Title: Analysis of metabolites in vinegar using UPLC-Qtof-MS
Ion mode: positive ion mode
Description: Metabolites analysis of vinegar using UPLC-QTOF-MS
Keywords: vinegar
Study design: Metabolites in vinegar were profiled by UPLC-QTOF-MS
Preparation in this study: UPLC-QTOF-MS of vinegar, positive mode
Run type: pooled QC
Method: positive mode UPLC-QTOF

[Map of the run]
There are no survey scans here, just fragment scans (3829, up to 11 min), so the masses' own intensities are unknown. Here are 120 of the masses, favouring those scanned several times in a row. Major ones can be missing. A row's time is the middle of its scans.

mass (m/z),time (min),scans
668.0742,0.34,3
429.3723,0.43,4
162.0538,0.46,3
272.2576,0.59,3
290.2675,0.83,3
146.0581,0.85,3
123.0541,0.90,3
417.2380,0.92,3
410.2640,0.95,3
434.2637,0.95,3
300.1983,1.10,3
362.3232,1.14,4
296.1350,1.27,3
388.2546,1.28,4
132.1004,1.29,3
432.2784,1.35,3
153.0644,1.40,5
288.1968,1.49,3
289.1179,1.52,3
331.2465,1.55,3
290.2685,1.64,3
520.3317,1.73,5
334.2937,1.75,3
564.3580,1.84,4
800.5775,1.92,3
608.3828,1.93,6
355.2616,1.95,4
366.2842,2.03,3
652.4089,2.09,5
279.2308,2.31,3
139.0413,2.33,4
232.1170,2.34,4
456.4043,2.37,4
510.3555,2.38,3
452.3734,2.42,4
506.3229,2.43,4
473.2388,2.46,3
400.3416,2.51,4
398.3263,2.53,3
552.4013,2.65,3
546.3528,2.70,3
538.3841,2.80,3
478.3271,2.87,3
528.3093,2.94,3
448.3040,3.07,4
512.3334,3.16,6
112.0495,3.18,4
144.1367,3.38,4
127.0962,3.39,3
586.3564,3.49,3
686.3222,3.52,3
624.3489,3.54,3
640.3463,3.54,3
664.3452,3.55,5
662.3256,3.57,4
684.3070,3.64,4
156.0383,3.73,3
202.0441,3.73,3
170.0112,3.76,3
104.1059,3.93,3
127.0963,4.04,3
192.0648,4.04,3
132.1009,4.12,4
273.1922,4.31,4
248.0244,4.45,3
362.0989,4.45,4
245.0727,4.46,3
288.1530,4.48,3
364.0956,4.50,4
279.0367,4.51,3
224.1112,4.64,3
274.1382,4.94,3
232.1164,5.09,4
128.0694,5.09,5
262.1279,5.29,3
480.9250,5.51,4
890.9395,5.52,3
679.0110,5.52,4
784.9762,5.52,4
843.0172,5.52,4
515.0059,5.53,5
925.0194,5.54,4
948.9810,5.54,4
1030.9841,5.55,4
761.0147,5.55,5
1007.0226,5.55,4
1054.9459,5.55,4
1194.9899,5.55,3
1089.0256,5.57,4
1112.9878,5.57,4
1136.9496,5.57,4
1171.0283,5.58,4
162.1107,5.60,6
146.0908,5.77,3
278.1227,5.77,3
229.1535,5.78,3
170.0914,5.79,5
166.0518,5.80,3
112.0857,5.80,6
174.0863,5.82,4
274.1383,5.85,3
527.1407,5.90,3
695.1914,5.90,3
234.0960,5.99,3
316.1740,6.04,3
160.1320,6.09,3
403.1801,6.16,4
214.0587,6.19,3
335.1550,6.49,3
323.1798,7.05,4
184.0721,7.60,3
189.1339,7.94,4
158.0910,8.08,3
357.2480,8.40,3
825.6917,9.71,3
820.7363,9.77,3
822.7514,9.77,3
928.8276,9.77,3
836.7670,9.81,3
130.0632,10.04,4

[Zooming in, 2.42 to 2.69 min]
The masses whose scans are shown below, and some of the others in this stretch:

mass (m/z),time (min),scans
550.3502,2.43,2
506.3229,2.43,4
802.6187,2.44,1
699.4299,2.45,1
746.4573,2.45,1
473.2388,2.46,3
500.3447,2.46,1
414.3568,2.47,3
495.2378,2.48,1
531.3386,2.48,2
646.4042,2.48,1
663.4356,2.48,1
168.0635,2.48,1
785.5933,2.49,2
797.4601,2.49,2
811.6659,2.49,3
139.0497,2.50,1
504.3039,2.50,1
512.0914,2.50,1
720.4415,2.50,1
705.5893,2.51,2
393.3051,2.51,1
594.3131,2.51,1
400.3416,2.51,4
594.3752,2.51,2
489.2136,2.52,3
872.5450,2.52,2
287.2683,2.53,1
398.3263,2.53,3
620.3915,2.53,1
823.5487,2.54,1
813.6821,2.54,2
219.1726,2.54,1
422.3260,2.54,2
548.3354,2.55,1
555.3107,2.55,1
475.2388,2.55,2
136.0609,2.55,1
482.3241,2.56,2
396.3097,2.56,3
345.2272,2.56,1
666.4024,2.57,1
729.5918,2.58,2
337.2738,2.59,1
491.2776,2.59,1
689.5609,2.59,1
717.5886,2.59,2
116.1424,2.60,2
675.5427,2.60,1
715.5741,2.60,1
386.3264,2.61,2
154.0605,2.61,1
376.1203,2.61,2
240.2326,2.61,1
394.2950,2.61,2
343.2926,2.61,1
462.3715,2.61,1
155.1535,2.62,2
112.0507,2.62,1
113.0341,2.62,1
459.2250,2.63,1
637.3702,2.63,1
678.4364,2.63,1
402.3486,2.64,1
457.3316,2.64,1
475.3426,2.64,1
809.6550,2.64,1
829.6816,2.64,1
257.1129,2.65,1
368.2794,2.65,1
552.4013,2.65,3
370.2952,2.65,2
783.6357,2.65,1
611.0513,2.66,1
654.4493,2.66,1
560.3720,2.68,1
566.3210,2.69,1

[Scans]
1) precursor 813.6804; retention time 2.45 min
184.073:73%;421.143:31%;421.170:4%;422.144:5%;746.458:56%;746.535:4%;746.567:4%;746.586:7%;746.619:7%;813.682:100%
Fragments are those of a sphingomyelin. Mass fits SM 42:2;O2, C47H93N2O6P, as [M+H]+.
Peak formulas, by exact mass: 746.619 C46H85NO4P+; 813.682 C47H94N2O6P+ (precursor)

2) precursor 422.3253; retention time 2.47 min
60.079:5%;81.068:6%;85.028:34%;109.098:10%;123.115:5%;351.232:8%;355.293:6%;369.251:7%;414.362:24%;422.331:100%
Unknown.

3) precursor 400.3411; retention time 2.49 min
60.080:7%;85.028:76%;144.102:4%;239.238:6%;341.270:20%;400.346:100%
Lipid CAR 16:0 (C23H45NO4, [M+H]+), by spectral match. Branching and the place of the chain on the backbone are not determined. Class: acylcarnitine.
Peak formulas, by exact mass: 60.080 C3H10N+; 85.028 C4H5O2+; 144.102 C7H14NO2+; 239.238 C16H31O+; 341.270 C20H37O4+

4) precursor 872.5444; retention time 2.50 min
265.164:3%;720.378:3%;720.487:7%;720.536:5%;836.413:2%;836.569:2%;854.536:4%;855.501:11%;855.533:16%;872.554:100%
Losses from the precursor: H2O to 854.536, HCl to 836.569.

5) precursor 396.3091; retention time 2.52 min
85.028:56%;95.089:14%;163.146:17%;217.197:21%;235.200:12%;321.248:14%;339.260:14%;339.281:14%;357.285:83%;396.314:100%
Tentative composition C23H42NO4+. Estimated probability 0.56.
Peak formulas, by exact mass: 85.028 C4H5O2+; 163.146 C12H19+

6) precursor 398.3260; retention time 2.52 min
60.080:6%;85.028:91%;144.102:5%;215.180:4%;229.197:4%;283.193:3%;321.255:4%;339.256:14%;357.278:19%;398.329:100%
[M+H]+ of CAR 16:1, C23H43NO4 (rule-based lipid annotation).
Peak formulas, by exact mass: 60.080 C3H10N+; 85.028 C4H5O2+; 144.102 C7H14NO2+; 215.180 C16H23+; 398.329 C23H44NO4+ (precursor)

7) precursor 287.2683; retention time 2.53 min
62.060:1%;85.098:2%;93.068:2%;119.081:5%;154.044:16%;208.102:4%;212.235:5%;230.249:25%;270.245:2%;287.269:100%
Tentative composition C16H35N2O2+. Estimated probability 0.55.
Possible structures for C16H34N2O2 [M+H]+ (probability): 2-(dodecylamino)ethyl 2-aminoacetate, CCCCCCCCCCCCNCCOC(=O)CN (13%); 2-[2-(dodecylamino)ethoxy]acetamide, CCCCCCCCCCCCNCCOCC(N)=O (5%); something else (82%)
Peak formulas, by exact mass: 62.060 C2H8NO+; 93.068 C7H9+; 119.081 C4H11N2O2+; 212.235 C14H30N+; 230.249 C14H32NO+; 287.269 C16H35N2O2+ (precursor)

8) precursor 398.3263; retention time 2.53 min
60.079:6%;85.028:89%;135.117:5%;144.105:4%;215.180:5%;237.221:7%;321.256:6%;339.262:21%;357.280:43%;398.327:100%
Tentative composition C23H44NO4+. This scan alone may not settle the call. Estimated probability 0.77.
Peak formulas, by exact mass: 60.079 C3H10N+; 85.028 C4H5O2+; 135.117 C10H15+; 215.180 C16H23+; 237.221 C16H29O+; 398.327 C23H44NO4+ (precursor)

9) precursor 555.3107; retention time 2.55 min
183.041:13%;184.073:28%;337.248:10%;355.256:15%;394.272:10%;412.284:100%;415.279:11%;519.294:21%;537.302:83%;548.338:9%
Candidate ion formulas, none certain: C24H47N2O12+, score 0.20. Losses from the precursor: H2O to 537.302, 2 H2O to 519.294.

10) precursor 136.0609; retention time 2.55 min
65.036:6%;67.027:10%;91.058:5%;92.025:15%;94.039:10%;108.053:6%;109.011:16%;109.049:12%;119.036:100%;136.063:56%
[M+H]+ of Adenine (C5H5N5); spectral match. Nc1ncnc2[nH]cnc12. Compound class: Imidazopyrimidines.
Peak formulas, by exact mass: 67.027 C3H3N2+; 92.025 C4H2N3+; 94.039 C4H4N3+; 109.049 C4H5N4+; 119.036 C5H3N4+; 136.063 C5H6N5+ (precursor)

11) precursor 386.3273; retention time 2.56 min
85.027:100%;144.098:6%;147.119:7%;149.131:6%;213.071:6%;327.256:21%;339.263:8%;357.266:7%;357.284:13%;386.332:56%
Candidate ion formulas, none certain: C22H44NO4+, score 0.24. Losses from the precursor: C3H9N to 327.256.

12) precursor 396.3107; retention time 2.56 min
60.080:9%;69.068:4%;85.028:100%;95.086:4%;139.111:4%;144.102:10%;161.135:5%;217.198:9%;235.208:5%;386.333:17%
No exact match. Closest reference: CAR 18:2 ([M+H]+ 424.3421), shifted by -28.0313 (-C2H4). Likely C23H41NO4, observed as [M+H]+. The link is tentative.
Peak formulas, by exact mass: 60.080 C3H10N+; 69.068 C5H9+; 85.028 C4H5O2+; 95.086 C7H11+; 144.102 C7H14NO2+

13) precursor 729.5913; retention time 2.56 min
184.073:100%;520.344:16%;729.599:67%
Candidate ion formulas, none certain: C41H81N2O8+, score 0.15; C48H77N2O3+, score 0.12; C41H82N2O6P+, score 0.11.

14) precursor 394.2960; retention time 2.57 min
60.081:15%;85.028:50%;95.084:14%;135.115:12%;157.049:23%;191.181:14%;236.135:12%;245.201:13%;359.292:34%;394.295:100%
Tentative composition C23H40NO4+. This scan alone may not settle the call. Estimated probability 0.73.
Peak formulas, by exact mass: 60.081 C3H10N+; 85.028 C4H5O2+; 95.084 C7H11+; 135.115 C10H15+; 157.049 C7H9O4+; 191.181 C14H23+; 394.295 C23H40NO4+ (precursor)

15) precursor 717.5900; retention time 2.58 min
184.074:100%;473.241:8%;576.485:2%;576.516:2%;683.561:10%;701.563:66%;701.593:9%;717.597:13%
sphingomyelin; SM 35:1;O2; C40H81N2O6P; [M+H]+.
Peak formulas, by exact mass: 701.563 C39H78N2O6P+

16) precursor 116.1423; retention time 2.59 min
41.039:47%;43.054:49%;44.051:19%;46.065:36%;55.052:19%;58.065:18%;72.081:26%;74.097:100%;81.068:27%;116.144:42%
Likely formula C7H17N ([M+H]+, ion C7H18N+). Estimated probability 0.90. Class: Organonitrogen compounds.
Possible structures for C7H17N [M+H]+ (probability): N,N-diethylpropan-2-amine, CCN(CC)C(C)C (22%); CCCN(CC)CC (11%); something else (67%)
Peak formulas, by exact mass: 41.039 C3H5+; 43.054 C3H7+; 44.051 C2H6N+; 46.065 C2H8N+; 55.052 C4H7+; 58.065 C3H8N+; 72.081 C4H10N+; 74.097 C4H12N+; 116.144 C7H18N+ (precursor)

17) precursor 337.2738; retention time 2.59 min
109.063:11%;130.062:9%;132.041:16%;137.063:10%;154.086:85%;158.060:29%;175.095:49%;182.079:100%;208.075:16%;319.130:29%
Tentative composition C21H37O3+. Possibly formed in the source. Some main peaks are unassigned, so the spectrum may be mixed.

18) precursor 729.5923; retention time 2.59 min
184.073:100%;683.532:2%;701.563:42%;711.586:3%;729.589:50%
Tentative composition C41H82N2O6P+. Estimated probability 0.64.
Peak formulas, by exact mass: 701.563 C39H78N2O6P+; 729.589 C41H82N2O6P+ (precursor)

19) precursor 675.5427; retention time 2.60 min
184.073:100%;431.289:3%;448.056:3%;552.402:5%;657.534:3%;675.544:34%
Lipid: SM 32:1;O2 (C37H75N2O6P, [M+H]+).

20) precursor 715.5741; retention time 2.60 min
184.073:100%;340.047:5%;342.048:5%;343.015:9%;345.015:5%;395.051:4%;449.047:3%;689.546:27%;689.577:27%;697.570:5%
Fragments are those of a sphingomyelin. Mass fits SM 35:2;O2, C40H79N2O6P, as [M+H]+.

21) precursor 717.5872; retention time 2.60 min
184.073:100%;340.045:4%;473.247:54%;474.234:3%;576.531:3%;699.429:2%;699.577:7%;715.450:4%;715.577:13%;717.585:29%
[M+H]+ of SM 35:1;O2, C40H81N2O6P (rule-based lipid annotation).
Peak formulas, by exact mass: 699.577 C40H80N2O5P+; 717.585 C40H82N2O6P+ (precursor)

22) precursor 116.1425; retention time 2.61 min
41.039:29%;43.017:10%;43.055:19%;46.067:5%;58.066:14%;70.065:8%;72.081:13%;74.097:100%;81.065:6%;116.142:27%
Likely formula C7H17N ([M+H]+, ion C7H18N+). Estimated probability 0.91. Class: Organonitrogen compounds.
Possible structures for C7H17N [M+H]+ (probability): N,N-diethylpropan-2-amine, CCN(CC)C(C)C (22%); CCCN(CC)CC (11%); something else (67%)
Peak formulas, by exact mass: 41.039 C3H5+; 43.055 C3H7+; 46.067 C2H8N+; 58.066 C3H8N+; 72.081 C4H10N+; 74.097 C4H12N+; 116.142 C7H18N+ (precursor)

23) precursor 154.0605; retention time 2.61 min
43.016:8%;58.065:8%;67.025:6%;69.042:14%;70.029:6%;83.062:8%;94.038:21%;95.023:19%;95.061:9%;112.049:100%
Likely formula C6H7N3O2 ([M+H]+, ion C6H8N3O2+). Estimated probability 0.95.
Possible structures for C6H7N3O2 [M+H]+ (probability): N-(2-oxo-1H-pyrimidin-6-yl)acetamide, CC(=O)Nc1ccnc(=O)[nH]1 (37%); something else (63%)
Peak formulas, by exact mass: 58.065 C3H8N+; 70.029 C3H4NO+; 94.038 C4H4N3+; 95.023 C4H3N2O+; 95.061 C5H7N2+; 112.049 C4H6N3O+

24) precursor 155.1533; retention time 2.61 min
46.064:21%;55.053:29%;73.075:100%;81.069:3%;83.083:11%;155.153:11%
Ion formula C9H19N2+; adduct and structure open. Estimated probability 0.99. Class: Organonitrogen compounds.
Peak formulas, by exact mass: 46.064 C2H8N+; 55.053 C4H7+; 73.075 C3H9N2+; 155.153 C9H19N2+ (precursor)

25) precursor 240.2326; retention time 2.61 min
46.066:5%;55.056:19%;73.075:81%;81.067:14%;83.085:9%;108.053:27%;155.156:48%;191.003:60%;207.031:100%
Fragments with one fitting formula: 83.085 C6H11+, 55.056 C4H7+, 46.066 C2H8N+.

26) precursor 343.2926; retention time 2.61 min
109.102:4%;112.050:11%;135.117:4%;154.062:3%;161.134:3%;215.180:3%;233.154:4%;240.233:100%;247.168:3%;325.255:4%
Ion formula C19H39N2O3+; adduct and structure open. Estimated probability 0.90. Class: Carboxylic acids and derivatives.
Peak formulas, by exact mass: 240.233 C15H30NO+

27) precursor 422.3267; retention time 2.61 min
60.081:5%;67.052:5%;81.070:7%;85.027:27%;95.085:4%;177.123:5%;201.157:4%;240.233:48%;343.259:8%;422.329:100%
Appears at about the same time as scan 3, and together they fit one molecule, C23H45NO4, as [M+H]+ there and [M+Na]+ here. Going by this scan only: [M+H]+ of CAR 18:3, C25H43NO4 (rule-based lipid annotation).
Peak formulas, by exact mass: 60.081 C3H10N+; 67.052 C5H7+; 81.070 C6H9+; 85.027 C4H5O2+; 95.085 C7H11+; 240.233 C15H30NO+; 343.259 C23H35O2+; 422.329 C25H44NO4+ (precursor)

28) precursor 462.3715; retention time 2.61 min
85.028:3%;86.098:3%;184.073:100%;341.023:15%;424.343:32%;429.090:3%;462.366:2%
Ion formula C25H53NO4P+; adduct and structure open. Estimated probability 0.98.

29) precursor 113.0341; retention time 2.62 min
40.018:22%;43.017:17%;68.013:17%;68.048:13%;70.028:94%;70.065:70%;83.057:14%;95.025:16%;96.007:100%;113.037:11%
Ion formula C4H5N2O2+; adduct and structure open. Estimated probability 1.00. Class: Diazines.
Peak formulas, by exact mass: 40.018 C2H2N+; 43.017 C2H3O+; 68.013 C3H2NO+; 70.028 C3H4NO+; 95.025 C4H3N2O+; 96.007 C4H2NO2+

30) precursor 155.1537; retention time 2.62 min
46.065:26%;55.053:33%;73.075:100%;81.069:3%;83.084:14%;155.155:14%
Tentative composition C9H19N2+. Estimated probability 0.73. Class: Organonitrogen compounds.
Possible structures for C9H18N2 [M+H]+ (probability): N'-cyclohexyl-N,N-dimethylmethanimidamide, CN(C)C=NC1CCCCC1 (27%); something else (73%)
Peak formulas, by exact mass: 46.065 C2H8N+; 55.053 C4H7+; 73.075 C3H9N2+; 83.084 C6H11+; 155.155 C9H19N2+ (precursor)

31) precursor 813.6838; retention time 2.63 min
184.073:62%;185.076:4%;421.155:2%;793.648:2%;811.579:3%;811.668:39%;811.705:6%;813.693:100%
sphingomyelin; SM 42:2;O2; C47H93N2O6P; [M+H]+. Sum composition; the individual chains are not resolved.

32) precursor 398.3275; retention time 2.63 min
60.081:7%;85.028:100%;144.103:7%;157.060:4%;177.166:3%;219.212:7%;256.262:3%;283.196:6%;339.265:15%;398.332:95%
[M+H]+ of C23H43NO4. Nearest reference: CAR 16:1; the fit is partial. (acylcarnitine).
Peak formulas, by exact mass: 85.028 C4H5O2+; 144.103 C7H14NO2+

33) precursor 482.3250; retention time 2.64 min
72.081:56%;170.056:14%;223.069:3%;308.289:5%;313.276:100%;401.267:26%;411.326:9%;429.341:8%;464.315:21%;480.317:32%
Losses from the precursor: H2O to 464.315. Fragments with one fitting formula: 72.081 C4H10N+.

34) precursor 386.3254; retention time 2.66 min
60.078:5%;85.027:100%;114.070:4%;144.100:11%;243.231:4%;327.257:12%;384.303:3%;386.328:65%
Ion formula C22H44NO4+; adduct and structure open. Estimated probability 1.00. Class: Fatty Acyls.
Peak formulas, by exact mass: 85.027 C4H5O2+; 144.100 C7H14NO2+; 243.231 C15H31O2+; 386.328 C22H44NO4+ (precursor)

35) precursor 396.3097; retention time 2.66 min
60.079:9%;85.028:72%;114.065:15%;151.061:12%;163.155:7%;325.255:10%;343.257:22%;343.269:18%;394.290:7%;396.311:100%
CAR 16:2, C23H41NO4, [M+H]+; acylcarnitine by its class-specific fragments. The chain is known only by its carbons and double bonds.
Peak formulas, by exact mass: 60.079 C3H10N+; 85.028 C4H5O2+; 325.255 C23H33O+; 396.311 C23H42NO4+ (precursor)

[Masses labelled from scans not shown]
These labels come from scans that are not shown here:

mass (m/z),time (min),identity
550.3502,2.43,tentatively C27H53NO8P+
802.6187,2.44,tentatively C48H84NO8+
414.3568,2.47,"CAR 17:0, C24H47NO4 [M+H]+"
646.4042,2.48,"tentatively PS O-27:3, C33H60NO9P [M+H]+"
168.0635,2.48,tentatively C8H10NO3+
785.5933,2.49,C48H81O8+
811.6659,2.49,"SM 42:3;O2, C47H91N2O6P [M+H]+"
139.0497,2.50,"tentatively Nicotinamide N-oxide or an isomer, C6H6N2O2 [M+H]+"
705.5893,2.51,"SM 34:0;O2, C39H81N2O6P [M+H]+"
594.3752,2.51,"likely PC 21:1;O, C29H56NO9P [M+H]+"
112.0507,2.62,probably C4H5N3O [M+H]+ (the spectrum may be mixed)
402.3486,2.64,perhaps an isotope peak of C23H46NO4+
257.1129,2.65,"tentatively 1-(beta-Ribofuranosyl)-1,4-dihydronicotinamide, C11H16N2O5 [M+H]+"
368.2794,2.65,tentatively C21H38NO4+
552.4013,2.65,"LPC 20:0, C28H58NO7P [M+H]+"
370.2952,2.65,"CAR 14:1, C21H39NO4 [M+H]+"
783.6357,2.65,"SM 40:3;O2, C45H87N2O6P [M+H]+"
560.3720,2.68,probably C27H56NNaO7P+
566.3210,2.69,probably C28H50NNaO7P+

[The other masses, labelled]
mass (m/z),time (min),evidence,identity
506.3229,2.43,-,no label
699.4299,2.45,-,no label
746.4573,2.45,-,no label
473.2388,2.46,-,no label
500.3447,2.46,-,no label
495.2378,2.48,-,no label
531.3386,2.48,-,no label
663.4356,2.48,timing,probably [M+NH4]+ of the molecule that gives 646.4042 (tentatively PS O-27:3)
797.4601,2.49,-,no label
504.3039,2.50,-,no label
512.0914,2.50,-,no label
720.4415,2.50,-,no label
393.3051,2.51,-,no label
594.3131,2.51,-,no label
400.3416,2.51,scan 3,"putatively CAR 16:0, C23H45NO4 [M+H]+"
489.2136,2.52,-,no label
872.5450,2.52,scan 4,no label
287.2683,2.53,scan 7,tentatively C16H35N2O2+
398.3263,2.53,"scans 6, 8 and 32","CAR 16:1, C23H43NO4 [M+H]+"
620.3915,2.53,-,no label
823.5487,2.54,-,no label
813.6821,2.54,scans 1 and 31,"SM 42:2;O2, C47H93N2O6P [M+H]+"
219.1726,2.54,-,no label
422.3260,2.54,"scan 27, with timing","CAR 18:3, C25H43NO4 [M+H]+, though it may just be [M+Na]+ of the molecule that gives 400.3416 (putatively CAR 16:0)"
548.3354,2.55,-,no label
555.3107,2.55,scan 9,no label
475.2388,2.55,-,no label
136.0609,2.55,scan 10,"putatively Adenine, C5H5N5 [M+H]+"
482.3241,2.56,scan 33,no label
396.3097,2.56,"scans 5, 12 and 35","CAR 16:2, C23H41NO4 [M+H]+"
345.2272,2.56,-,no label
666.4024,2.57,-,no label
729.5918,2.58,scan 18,tentatively C41H82N2O6P+
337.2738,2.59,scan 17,tentatively C21H37O3+ (the spectrum may be mixed)
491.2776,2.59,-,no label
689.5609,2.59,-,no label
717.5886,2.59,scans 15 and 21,"SM 35:1;O2, C40H81N2O6P [M+H]+"
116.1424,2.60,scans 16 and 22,probably C7H17N [M+H]+
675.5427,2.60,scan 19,"SM 32:1;O2, C37H75N2O6P [M+H]+"
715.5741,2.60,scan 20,"SM 35:2;O2, C40H79N2O6P [M+H]+"
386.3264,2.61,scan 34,C22H44NO4+
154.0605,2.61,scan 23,probably C6H7N3O2 [M+H]+
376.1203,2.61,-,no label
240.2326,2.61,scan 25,no label
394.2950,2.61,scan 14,tentatively C23H40NO4+
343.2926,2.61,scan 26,C19H39N2O3+
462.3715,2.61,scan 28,C25H53NO4P+
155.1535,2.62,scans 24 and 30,C9H19N2+
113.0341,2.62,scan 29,C4H5N2O2+
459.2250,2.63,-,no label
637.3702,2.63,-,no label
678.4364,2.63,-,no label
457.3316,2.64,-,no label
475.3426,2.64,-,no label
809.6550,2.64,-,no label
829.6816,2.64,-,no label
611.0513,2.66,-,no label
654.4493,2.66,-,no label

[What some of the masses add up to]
- At 2.48 min, 2 masses probably come from one molecule, tentatively PS O-27:3 (C33H60NO9P): 646.4042 [M+H]+ and 663.4356 [M+NH4]+.